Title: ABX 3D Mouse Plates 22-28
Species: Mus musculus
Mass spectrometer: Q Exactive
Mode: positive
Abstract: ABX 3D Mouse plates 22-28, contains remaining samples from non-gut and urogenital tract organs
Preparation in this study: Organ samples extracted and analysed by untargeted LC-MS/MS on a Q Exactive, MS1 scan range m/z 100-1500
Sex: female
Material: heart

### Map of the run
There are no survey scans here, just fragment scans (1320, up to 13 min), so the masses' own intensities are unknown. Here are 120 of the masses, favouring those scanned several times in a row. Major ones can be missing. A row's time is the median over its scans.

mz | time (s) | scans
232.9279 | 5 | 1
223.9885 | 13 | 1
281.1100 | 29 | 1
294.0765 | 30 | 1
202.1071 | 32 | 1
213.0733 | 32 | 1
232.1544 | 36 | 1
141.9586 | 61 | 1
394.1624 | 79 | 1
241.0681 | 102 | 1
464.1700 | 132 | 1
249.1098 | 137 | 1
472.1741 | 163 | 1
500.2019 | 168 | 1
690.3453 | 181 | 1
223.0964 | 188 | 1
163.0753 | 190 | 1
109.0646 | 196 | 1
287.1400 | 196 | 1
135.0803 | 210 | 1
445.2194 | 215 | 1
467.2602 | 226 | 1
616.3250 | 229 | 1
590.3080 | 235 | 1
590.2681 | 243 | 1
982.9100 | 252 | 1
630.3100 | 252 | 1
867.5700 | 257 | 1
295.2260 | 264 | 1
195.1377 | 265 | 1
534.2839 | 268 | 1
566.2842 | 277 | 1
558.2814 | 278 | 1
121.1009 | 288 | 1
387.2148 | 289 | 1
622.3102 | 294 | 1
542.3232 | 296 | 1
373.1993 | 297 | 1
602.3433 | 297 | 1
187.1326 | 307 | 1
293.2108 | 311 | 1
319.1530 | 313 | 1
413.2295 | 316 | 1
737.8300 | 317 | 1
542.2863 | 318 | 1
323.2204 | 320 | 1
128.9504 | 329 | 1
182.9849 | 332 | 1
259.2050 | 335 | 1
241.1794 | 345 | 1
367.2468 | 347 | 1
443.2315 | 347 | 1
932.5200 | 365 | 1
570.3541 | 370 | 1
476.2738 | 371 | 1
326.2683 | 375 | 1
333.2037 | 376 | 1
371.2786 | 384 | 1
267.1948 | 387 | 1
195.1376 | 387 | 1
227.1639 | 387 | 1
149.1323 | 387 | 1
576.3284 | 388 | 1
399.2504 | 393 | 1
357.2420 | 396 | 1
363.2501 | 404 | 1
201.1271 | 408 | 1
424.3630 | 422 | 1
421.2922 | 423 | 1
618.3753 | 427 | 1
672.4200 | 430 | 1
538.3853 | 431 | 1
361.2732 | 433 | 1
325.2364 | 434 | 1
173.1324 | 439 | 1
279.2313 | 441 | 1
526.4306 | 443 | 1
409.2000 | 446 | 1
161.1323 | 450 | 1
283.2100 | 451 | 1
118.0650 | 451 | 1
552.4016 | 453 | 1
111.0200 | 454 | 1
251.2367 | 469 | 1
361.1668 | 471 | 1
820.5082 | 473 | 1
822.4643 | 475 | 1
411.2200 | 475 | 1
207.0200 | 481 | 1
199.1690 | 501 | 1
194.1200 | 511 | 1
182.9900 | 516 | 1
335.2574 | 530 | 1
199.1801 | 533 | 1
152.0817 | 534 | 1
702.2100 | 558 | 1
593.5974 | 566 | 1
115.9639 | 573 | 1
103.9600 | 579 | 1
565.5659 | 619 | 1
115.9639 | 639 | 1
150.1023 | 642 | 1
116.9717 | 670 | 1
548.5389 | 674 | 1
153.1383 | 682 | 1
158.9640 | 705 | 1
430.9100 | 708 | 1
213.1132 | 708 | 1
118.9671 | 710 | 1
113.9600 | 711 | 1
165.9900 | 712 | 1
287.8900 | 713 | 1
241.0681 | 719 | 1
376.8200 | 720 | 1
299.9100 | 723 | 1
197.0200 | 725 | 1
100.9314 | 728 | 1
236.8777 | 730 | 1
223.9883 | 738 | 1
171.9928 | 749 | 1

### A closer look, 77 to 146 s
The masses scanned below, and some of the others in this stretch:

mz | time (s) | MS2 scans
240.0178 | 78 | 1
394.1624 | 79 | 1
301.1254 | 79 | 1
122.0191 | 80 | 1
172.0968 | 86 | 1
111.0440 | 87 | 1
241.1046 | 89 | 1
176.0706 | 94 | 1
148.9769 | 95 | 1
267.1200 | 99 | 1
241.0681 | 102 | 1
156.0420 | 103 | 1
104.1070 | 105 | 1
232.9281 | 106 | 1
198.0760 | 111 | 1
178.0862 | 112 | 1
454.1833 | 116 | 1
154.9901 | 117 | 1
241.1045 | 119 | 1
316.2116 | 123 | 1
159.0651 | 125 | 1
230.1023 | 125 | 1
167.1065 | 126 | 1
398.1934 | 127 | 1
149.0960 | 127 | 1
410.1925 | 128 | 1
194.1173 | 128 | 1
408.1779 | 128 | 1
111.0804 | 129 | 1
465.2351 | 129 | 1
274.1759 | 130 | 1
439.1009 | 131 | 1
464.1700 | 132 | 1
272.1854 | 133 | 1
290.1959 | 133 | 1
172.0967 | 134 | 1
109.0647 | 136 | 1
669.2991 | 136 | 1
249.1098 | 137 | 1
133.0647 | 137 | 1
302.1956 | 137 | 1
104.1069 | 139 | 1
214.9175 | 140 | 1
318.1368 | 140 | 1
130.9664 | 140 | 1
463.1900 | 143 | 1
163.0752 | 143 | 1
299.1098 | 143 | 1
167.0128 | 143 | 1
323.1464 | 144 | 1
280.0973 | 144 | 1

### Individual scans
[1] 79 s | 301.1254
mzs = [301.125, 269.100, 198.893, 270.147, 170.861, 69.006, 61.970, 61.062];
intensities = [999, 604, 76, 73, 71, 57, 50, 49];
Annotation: Neutral losses: CH4O to 269.100. Candidate ion formulas, none certain: C18H21O2S+, score 0.16. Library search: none.

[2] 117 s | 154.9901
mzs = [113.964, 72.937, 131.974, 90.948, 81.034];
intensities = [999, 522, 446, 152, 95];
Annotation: Reads as inorganic or metal-containing ion. Estimated probability 0.80.

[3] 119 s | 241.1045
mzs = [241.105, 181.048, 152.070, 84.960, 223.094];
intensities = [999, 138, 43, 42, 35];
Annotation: Ion formula probably C10H18NaO5+. A better scan would help confirm this. Estimated probability 0.85.
Fragment ions:
241.105 C10H18NaO5+ (precursor)
223.094 C10H16NaO4+ (H2O lost)
181.048 C7H10NaO4+ (C3H8O lost)

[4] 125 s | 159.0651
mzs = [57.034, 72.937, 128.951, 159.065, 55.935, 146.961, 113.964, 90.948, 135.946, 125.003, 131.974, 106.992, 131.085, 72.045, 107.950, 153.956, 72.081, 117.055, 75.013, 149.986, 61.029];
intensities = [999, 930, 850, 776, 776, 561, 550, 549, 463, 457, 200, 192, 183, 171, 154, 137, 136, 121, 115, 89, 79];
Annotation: Ion formula probably C7H11O4+. Much of the strong signal is not assigned to this ion.

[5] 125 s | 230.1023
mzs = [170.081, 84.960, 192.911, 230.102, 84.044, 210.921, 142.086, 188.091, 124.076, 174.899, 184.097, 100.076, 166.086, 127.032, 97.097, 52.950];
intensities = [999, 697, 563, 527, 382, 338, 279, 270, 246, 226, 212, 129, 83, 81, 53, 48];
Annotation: Neutral losses: C2H2O to 188.091, CH2O2 to 184.097, C2H4O2 to 170.081, C6H10O4 to 84.044. Fragments with one fitting formula: 170.081 C8H12NO3+, 142.086 C7H12NO2+, 124.076 C7H10NO+, 100.076 C5H10NO+, 84.044 C4H6NO+. No formula scored well. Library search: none.

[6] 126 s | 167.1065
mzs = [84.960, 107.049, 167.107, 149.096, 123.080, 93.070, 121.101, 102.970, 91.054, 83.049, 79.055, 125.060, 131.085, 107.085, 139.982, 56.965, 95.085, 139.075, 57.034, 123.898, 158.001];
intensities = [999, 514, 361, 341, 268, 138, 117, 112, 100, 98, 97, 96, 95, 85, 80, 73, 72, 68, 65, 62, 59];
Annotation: Composition C10H15O2+; not identified further. Estimated probability 1.00.
Structure candidates for C10H14O2 [M+H]+, most likely first:
22% Idramantone, O=C1C2CC3CC1CC(O)(C3)C2
78% none of these
Fragment ions:
167.107 C10H15O2+ (precursor)
149.096 C10H13O+ (H2O lost)
139.075 C8H11O2+ (C2H4 lost)
131.085 C10H11+ (2 H2O lost)
125.060 C7H9O2+ (C3H6 lost)
123.080 C8H11O+ (C2H4O lost)
121.101 C9H13+ (CH2O2 lost)
107.085 C8H11+ (C2H4O2 lost)
107.049 C7H7O+ (C3H8O lost)
95.085 C7H11+ (C3H4O2 lost)
93.070 C7H9+ (C3H6O2 lost)
91.054 C7H7+ (C3H8O2 lost)
83.049 C5H7O+ (C5H8O lost)
79.055 C6H7+ (C4H8O2 lost)
57.034 C3H5O+

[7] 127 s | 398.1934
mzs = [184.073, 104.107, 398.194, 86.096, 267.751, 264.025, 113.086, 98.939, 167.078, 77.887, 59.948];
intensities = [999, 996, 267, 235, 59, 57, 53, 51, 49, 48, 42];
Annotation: Likely formula C16H32NO8P ([M+H]+, ion C16H33NO8P+). Estimated probability 0.82.
Structure candidates for C16H32NO8P [M+H]+, most likely first:
16% CCCC(=O)OCC(COP(=O)([O-])OCC[N+](C)(C)C)OC(=O)CCC
7% CCCCCC(=O)OCC(COP(=O)([O-])OCC[N+](C)(C)C)OC(C)=O
77% none of these
Fragment ions:
398.194 C16H33NO8P+ (precursor)
184.073 C5H15NO4P+
104.107 C5H14NO+
86.096 C5H12N+

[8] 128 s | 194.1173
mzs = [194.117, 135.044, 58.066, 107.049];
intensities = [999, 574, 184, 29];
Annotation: Tentatively (4-carboxyphenyl)methyl-trimethylazanium, C[N+](C)(C)Cc1ccc(C(=O)O)cc1 (C11H16NO2, [M]+). Estimated probability 0.58.
Structure candidates for C11H16NO2 [M]+, most likely first:
58% (4-carboxyphenyl)methyl-trimethylazanium, C[N+](C)(C)Cc1ccc(C(=O)O)cc1
6% (3-carboxyphenyl)methyl-trimethylazanium, C[N+](C)(C)Cc1cccc(C(=O)O)c1
36% none of these
Fragment ions:
194.117 C11H16NO2+ (precursor)
135.044 C8H7O2+ (C3H9N lost)
107.049 C7H7O+ (C4H9NO lost)
58.066 C3H8N+

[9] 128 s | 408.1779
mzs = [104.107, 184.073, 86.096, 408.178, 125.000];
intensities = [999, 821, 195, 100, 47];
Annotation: Fragments with one fitting formula: 104.107 C5H14NO+, 86.096 C5H12N+. Candidate ion formulas, none certain: C17H31NO8P+, score 0.22; C22H27NNaO5+, score 0.11. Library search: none.

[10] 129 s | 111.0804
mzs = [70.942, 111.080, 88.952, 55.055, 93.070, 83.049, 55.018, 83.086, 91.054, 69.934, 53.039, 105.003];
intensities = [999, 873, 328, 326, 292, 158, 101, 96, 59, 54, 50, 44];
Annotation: Composition C7H11O+; not identified further.

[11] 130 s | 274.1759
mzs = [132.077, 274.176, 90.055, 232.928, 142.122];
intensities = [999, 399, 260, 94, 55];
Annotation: Fragments with one fitting formula: 142.122 C8H16NO+, 90.055 C3H8NO2+. Candidate ion formulas, none certain: C12H24N3O4+, score 0.45. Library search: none.

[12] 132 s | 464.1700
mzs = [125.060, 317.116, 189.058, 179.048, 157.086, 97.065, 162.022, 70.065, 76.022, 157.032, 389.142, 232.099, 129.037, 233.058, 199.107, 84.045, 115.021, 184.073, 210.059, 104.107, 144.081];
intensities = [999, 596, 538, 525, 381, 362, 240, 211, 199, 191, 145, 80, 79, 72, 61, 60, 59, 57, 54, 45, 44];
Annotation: Ion formula probably C18H30N3O9S+. Estimated probability 0.59.
Fragment ions:
389.142 C15H23N3O9+•
317.116 C13H21N2O5S+
210.059 C10H12NO2S+
199.107 C9H15N2O3+
189.058 C8H13O3S+
162.022 C5H8NO3S+
157.086 C8H13O3+
157.032 C7H9O2S+
144.081 C10H10N+
129.037 C6H9OS+
125.060 C7H9O2+
115.021 C5H7OS+
104.107 C5H14NO+
97.065 C6H9O+
84.045 C4H6NO+
76.022 C2H6NS+
70.065 C4H8N+

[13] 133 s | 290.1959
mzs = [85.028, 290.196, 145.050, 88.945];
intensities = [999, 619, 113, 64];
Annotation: Ion formula probably C14H28NO5+. Estimated probability 0.73.
Fragment ions:
290.196 C14H28NO5+ (precursor)
145.050 C6H9O4+
85.028 C4H5O2+

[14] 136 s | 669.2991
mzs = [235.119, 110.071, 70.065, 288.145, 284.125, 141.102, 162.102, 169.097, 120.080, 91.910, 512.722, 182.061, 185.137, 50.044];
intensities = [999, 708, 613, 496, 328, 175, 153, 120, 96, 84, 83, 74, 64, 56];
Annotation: Ion formula probably C31H41N8O9+. Estimated probability 0.64.
Fragment ions:
288.145 C14H18N5O2+
235.119 C11H15N4O2+
169.097 C8H13N2O2+
162.102 C9H12N3+
141.102 C7H13N2O+
120.080 C8H10N+
110.071 C5H8N3+
70.065 C4H8N+

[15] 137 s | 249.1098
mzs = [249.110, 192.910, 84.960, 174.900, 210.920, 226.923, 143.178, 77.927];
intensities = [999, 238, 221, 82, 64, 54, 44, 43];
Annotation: Reads as inorganic or metal-containing ion. Estimated probability 0.80.

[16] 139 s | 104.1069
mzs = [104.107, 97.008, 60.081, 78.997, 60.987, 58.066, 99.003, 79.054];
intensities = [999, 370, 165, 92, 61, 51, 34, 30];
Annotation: Composition C5H14NO+; not identified further.

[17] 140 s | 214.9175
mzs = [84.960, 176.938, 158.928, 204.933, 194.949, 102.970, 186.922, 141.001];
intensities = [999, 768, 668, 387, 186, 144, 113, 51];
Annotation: Reads as inorganic or metal-containing ion. Estimated probability 0.80.

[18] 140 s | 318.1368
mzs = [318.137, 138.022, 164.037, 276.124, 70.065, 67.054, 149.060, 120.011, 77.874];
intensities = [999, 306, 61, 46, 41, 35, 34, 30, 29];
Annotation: Fragments with one fitting formula: 70.065 C4H8N+, 67.054 C5H7+. Candidate ion formulas, none certain: C14H24NO5S+, score 0.20. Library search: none.

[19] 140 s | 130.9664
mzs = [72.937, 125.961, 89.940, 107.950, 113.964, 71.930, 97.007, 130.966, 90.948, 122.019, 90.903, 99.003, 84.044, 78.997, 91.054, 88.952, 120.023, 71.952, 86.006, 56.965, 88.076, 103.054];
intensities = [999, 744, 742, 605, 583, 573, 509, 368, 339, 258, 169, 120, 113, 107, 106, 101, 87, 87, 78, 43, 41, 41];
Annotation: Reads as iron adduct ion (FeC2H5NO2+). Estimated probability 0.97.

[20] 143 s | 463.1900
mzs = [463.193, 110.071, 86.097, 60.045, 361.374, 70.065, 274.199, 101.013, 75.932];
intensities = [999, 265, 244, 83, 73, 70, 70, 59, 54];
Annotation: Fragments with one fitting formula: 110.071 C5H8N3+, 86.097 C5H12N+, 70.065 C4H8N+, 60.045 C2H6NO+. No formula scored well. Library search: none.

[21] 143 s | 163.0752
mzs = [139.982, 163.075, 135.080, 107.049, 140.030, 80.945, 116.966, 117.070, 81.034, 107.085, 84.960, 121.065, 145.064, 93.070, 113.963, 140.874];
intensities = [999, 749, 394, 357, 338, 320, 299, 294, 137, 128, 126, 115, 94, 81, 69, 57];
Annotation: Composition C10H11O2+; not identified further.

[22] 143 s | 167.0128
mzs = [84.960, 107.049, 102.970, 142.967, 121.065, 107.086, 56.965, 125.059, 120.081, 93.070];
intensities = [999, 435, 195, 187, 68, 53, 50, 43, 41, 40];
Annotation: Reads as calcium adduct ion (CaC5H7N2O2+). A better scan would help confirm this. Estimated probability 0.84.

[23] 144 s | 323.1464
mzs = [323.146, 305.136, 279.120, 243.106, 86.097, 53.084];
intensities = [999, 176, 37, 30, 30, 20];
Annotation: Neutral losses: H2O to 305.136. Fragments with one fitting formula: 86.097 C5H12N+. Candidate ion formulas, none certain: C13H27N2O3S2+, score 0.24. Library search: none.

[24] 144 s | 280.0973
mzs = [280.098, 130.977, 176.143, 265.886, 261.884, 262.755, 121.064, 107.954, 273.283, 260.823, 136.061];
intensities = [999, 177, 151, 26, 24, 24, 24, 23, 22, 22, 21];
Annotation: Ion formula probably C12H19NNaO3S+. Estimated probability 0.56.
Structure candidates for C12H19NO3S [M+Na]+, most likely first:
16% 3-(N-ethyl-3-methylanilino)propane-1-sulfonic acid, CCN(CCCS(=O)(=O)O)c1cccc(C)c1
84% none of these
Fragment ions:
280.098 C12H19NNaO3S+ (precursor)
176.143 C12H18N+
130.977 C2H4NaO3S+
121.064 C8H9O+

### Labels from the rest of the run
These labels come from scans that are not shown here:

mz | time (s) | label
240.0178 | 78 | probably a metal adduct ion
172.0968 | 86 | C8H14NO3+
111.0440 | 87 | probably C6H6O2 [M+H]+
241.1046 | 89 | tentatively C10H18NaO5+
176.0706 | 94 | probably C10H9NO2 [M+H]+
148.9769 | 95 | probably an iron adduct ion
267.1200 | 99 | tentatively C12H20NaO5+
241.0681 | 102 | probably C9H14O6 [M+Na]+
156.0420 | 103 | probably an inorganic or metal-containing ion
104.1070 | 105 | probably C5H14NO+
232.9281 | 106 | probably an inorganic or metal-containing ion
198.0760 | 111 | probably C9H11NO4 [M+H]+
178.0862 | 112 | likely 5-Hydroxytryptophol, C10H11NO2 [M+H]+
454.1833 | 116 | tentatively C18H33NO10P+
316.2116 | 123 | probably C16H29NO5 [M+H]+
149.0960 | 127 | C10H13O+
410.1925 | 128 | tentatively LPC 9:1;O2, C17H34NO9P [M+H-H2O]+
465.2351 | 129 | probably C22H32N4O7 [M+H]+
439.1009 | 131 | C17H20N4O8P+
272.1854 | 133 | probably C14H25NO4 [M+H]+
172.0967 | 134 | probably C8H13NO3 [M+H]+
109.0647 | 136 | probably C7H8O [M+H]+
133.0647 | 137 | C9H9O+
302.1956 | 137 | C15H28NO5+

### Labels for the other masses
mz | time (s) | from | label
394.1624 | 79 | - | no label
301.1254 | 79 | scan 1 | no label
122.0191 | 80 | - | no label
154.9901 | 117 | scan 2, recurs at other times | probably an inorganic or metal-containing ion (perhaps background, or a peak's tail)
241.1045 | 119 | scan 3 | tentatively C10H18NaO5+
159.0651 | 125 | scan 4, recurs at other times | tentatively C7H11O4+ (the spectrum may be mixed) (perhaps background, or a peak's tail)
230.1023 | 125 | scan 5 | no label
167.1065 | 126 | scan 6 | C10H15O2+
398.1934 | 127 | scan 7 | probably C16H32NO8P [M+H]+
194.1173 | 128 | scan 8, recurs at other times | tentatively (4-carboxyphenyl)methyl-trimethylazanium, C11H16NO2 [M]+, usually a lab contaminant (perhaps background, or a peak's tail)
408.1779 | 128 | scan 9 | no label
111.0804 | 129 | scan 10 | probably C7H11O+
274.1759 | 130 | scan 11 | no label
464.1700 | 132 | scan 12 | tentatively C18H30N3O9S+
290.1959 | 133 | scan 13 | tentatively C14H28NO5+
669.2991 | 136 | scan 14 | tentatively C31H41N8O9+
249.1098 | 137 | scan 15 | probably an inorganic or metal-containing ion
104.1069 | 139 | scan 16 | probably C5H14NO+
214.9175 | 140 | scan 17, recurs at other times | probably an inorganic or metal-containing ion (perhaps background, or a peak's tail)
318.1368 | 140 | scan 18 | no label
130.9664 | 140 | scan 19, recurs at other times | probably an iron adduct ion (perhaps background, or a peak's tail)
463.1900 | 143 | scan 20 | no label
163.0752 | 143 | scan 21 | probably C10H11O2+
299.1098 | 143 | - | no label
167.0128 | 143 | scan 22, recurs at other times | probably a calcium adduct ion (perhaps background, or a peak's tail)
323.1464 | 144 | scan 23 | no label
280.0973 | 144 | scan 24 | tentatively C12H19NNaO3S+